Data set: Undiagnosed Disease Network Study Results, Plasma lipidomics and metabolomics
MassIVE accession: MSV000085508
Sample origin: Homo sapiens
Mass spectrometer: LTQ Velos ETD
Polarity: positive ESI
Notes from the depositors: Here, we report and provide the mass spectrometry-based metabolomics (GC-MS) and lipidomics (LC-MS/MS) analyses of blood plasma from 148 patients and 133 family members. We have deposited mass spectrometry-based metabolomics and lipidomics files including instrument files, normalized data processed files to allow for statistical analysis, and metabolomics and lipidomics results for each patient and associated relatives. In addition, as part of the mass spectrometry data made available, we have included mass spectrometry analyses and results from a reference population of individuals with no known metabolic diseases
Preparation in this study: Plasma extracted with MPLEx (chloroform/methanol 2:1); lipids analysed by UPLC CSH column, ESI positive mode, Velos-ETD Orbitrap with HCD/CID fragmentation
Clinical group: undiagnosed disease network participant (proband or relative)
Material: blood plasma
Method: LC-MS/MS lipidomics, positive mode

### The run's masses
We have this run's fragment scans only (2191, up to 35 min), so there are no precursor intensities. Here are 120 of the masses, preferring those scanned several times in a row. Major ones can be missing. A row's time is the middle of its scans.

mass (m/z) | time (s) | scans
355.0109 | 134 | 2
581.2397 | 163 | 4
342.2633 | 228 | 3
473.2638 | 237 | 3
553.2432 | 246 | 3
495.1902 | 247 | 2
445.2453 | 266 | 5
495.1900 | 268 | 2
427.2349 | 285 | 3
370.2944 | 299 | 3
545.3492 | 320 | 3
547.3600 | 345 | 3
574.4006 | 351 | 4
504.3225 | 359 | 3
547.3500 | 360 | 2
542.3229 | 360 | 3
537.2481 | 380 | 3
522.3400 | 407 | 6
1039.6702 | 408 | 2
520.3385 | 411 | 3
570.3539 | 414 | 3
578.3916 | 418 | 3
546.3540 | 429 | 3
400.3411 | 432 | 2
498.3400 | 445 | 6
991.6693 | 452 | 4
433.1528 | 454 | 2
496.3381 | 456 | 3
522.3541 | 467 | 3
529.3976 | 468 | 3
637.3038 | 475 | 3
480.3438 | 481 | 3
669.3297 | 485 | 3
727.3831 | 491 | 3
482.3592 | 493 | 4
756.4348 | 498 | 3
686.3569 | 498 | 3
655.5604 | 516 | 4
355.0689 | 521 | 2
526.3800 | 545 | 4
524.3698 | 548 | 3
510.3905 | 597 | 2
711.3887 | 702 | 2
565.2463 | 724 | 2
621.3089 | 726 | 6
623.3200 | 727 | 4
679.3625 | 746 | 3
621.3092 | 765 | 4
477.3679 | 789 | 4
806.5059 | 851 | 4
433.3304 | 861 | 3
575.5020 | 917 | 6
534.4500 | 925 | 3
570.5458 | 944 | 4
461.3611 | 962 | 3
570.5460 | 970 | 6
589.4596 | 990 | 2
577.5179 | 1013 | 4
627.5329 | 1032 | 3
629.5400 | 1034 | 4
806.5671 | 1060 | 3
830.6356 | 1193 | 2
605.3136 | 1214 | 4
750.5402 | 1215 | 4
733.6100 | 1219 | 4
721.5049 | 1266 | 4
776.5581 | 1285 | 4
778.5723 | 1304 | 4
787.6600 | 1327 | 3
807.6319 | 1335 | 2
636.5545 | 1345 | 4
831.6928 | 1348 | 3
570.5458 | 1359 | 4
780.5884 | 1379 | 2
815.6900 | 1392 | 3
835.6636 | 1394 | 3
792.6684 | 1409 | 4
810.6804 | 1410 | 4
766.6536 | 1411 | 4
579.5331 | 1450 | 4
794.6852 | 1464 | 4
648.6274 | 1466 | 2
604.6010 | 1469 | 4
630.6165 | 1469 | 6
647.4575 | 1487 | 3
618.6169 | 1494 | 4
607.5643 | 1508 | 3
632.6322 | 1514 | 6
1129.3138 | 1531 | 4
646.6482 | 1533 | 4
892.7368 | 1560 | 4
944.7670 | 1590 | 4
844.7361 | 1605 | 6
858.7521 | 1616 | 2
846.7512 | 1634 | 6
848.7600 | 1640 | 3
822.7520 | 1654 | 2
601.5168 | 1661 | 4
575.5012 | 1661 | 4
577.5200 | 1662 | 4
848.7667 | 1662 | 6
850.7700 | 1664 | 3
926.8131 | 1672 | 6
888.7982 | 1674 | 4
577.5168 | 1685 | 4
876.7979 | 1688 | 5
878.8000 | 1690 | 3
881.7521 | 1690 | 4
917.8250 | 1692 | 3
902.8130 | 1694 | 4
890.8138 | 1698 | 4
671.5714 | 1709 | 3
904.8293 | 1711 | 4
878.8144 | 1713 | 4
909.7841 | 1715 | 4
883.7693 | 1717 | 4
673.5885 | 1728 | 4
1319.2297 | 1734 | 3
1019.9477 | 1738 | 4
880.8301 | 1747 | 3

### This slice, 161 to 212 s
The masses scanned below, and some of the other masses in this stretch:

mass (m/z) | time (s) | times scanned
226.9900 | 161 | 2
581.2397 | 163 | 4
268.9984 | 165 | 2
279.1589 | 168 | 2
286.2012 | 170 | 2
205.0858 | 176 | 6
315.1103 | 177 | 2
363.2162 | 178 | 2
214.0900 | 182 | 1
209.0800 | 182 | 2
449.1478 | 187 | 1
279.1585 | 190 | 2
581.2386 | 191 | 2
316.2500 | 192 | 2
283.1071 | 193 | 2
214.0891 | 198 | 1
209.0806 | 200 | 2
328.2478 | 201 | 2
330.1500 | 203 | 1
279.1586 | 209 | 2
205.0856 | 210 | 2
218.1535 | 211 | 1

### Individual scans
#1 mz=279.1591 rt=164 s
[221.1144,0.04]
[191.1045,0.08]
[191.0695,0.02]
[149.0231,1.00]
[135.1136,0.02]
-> [M+H]+ of C16H22O4; a weak lead is Dibutyl phthalate, CCCCOC(=O)c1ccccc1C(=O)OCCCC or something close to it. Estimated probability 0.51. Class: Benzene and substituted derivatives.
Assigned peaks: 149.0231 C8H5O3+

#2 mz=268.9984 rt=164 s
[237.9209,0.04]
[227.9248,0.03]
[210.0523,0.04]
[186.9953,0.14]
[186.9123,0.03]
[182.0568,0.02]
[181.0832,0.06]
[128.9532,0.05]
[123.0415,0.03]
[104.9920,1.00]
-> Probably not a sample metabolite as such: salt cluster ion, C6H9O6Na4+. Estimated probability 0.97.

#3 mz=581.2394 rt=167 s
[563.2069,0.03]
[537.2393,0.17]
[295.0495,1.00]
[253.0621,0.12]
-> Tentative composition C33H33N4O6+. This scan alone may not settle the call. Estimated probability 0.63.

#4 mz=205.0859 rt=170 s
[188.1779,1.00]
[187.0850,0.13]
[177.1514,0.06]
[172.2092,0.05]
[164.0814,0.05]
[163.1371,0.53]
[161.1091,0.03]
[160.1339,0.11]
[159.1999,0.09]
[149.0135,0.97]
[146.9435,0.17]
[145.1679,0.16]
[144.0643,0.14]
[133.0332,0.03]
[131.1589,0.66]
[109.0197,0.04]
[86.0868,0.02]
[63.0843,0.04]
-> Tentative composition C12H13O3+. This scan alone may not settle the call. Much of the strong signal is not assigned to this ion.

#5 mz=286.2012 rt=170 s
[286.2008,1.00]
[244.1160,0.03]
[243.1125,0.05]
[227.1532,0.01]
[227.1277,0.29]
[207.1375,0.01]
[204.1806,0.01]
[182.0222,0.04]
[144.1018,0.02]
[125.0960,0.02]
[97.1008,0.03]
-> Neutral losses: C3H9N to 227.1277. Low-mass fragments fit 144.1018 C7H14NO2+, 125.0960 C8H13O+, 97.1008 C7H13+. Candidate ion formulas, none certain: C15H28NO4+ 0.31.

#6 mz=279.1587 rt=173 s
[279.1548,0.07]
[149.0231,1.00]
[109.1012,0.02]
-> [M+H]+ of C16H22O4; a weak lead is Dibutyl phthalate, CCCCOC(=O)c1ccccc1C(=O)OCCCC or something close to it. Estimated probability 0.52. Class: Benzene and substituted derivatives.
Assigned peaks: 149.0231 C8H5O3+

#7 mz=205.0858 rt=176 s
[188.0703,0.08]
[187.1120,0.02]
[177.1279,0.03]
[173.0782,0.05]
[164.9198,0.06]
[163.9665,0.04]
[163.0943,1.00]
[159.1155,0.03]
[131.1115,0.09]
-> Tentative composition C12H13O3+. This scan alone may not settle the call. Much of the strong signal is not assigned to this ion.

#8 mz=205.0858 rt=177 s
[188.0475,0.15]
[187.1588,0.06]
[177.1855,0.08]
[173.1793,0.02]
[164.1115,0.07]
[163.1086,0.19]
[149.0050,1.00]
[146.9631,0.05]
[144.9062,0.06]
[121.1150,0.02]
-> Tentative composition C12H13O3+. This scan alone may not settle the call. Much of the strong signal is not assigned to this ion.

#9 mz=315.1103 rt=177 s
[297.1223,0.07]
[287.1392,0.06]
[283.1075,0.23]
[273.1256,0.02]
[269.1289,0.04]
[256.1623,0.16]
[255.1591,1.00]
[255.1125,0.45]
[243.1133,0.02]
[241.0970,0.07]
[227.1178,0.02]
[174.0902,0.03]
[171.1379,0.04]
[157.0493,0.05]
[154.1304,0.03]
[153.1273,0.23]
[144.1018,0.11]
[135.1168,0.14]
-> Low-mass fragments fit 153.1273 C10H17O+, 144.1018 C7H14NO2+, 135.1168 C10H15+.

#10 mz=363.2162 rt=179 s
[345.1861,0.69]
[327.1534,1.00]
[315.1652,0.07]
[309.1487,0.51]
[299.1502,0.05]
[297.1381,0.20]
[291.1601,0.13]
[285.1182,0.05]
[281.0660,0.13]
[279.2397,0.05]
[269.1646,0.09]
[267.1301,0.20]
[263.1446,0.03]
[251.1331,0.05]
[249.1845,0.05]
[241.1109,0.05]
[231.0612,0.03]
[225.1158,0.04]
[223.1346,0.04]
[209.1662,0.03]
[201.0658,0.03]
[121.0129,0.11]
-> Composition C21H31O5+; not identified further. This scan alone may not settle the call. Much of the strong signal is not assigned to this ion.

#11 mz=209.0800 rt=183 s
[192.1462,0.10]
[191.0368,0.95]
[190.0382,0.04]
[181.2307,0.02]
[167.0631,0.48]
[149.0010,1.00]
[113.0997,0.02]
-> Tentative composition C11H13O4+. This scan alone may not settle the call. Much of the strong signal is not assigned to this ion.

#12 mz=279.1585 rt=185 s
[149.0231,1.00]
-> Likely formula C16H22O4 ([M+H]+, ion C16H23O4+). Estimated probability 0.77. Class: Benzene and substituted derivatives.
Assigned peaks: 149.0231 C8H5O3+
Chance of each structure for C16H22O4 [M+H]+: Dibutyl phthalate, CCCCOC(=O)c1ccccc1C(=O)OCCCC: 0.27 | Diisobutyl phthalate, CC(C)COC(=O)c1ccccc1C(=O)OCC(C)C: 0.06 | Octyl hydrogen phthalate, CCCCCCCCOC(=O)c1ccccc1C(=O)O: 0.06 | something else: 0.61

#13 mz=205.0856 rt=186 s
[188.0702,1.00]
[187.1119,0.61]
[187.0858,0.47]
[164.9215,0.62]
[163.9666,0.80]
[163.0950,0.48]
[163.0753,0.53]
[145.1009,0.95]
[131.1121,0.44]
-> Tentative composition C12H13O3+. This scan alone may not settle the call.

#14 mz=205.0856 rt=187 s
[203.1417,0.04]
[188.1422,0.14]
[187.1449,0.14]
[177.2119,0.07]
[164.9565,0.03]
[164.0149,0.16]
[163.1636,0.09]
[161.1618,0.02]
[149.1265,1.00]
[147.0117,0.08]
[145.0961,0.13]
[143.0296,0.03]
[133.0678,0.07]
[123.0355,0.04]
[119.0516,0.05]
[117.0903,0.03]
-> Tentative composition C12H13O3+. This scan alone may not settle the call. Much of the strong signal is not assigned to this ion.

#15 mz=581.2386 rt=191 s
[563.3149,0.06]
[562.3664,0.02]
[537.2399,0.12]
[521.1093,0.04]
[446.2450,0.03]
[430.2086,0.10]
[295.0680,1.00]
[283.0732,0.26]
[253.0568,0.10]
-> Tentative composition C33H33N4O6+. This scan alone may not settle the call. Estimated probability 0.73.
Assigned peaks: 295.0680 C11H11N4O6+ | 253.0568 C9H9N4O5+

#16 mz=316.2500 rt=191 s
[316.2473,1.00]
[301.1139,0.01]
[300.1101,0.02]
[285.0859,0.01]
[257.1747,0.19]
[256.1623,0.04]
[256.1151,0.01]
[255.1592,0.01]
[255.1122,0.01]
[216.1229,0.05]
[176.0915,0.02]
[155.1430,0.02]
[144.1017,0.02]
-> Low-mass fragments fit 155.1430 C10H19O+, 144.1017 C7H14NO2+.

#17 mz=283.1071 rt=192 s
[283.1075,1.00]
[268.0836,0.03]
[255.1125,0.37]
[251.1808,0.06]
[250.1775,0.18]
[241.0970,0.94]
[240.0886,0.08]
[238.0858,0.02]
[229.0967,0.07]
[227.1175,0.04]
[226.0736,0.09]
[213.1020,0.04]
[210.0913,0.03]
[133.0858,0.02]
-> Tentative composition C16H15N2O3+. This scan alone may not settle the call. Estimated probability 0.72.
Assigned peaks: 283.1075 C16H15N2O3+ precursor | 255.1125 C15H15N2O2+ | 241.0970 C14H13N2O2+ | 229.0967 C13H13N2O2+ | 227.1175 C14H15N2O+

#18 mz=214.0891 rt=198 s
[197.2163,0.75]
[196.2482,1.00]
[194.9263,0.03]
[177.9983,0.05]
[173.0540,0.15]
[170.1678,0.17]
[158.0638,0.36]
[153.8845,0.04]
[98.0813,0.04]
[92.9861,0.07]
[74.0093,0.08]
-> Tentative composition C10H16NO2S+. Much of the strong signal is not assigned to this ion.

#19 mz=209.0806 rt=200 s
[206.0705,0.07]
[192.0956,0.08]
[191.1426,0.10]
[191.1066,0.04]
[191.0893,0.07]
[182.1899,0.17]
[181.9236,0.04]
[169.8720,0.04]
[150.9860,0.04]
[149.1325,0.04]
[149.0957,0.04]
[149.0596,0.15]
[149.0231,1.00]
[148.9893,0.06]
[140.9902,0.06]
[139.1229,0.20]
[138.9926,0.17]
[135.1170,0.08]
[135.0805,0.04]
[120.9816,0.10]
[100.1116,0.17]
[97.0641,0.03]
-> Tentative composition C11H13O4+. Estimated probability 0.53.
Assigned peaks: 149.0596 C9H9O2+ | 149.0231 C8H5O3+ | 135.0805 C9H11O+

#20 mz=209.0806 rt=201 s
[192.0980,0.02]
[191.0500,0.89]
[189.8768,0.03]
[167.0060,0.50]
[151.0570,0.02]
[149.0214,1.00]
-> Tentative composition C11H13O4+. This scan alone may not settle the call. Much of the strong signal is not assigned to this ion.

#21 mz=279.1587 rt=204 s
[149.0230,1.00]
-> Likely formula C16H22O4 ([M+H]+, ion C16H23O4+). Estimated probability 0.98. Class: Benzene and substituted derivatives.
Assigned peaks: 149.0230 C8H5O3+

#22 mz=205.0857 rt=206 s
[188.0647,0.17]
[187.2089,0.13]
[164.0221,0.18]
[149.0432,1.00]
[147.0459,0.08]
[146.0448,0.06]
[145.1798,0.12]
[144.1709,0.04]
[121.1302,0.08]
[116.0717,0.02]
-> Tentative composition C12H13O3+. This scan alone may not settle the call. Much of the strong signal is not assigned to this ion.

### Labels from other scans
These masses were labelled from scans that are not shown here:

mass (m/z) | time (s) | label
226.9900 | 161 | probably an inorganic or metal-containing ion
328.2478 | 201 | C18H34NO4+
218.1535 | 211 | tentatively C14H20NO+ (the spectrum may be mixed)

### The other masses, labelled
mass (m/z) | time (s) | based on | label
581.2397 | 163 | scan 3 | tentatively C33H33N4O6+
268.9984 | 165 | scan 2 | probably a salt cluster ion
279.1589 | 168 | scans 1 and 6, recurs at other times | tentatively Dibutyl phthalate or an isomer, C16H22O4 [M+H]+, usually a lab contaminant (perhaps background, or a peak's tail)
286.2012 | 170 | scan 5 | unknown
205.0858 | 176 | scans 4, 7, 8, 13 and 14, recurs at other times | tentatively C12H13O3+ (the spectrum may be mixed) (perhaps background, or a peak's tail)
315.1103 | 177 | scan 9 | unknown
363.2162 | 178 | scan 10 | probably C21H31O5+ (the spectrum may be mixed)
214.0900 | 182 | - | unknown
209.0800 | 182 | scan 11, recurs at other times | tentatively C11H13O4+ (the spectrum may be mixed) (perhaps background, or a peak's tail)
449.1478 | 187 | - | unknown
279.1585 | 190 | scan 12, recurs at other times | probably C16H22O4 [M+H]+ (perhaps background, or a peak's tail)
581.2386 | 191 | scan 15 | tentatively C33H33N4O6+
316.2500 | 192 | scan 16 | unknown
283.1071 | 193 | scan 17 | tentatively C16H15N2O3+
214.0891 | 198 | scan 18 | tentatively C10H16NO2S+ (the spectrum may be mixed)
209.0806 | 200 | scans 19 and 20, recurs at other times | tentatively C11H13O4+ (perhaps background, or a peak's tail)
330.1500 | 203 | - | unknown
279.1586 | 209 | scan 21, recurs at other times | probably C16H22O4 [M+H]+ (perhaps background, or a peak's tail)
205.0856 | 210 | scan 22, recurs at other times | tentatively C12H13O3+ (the spectrum may be mixed) (perhaps background, or a peak's tail)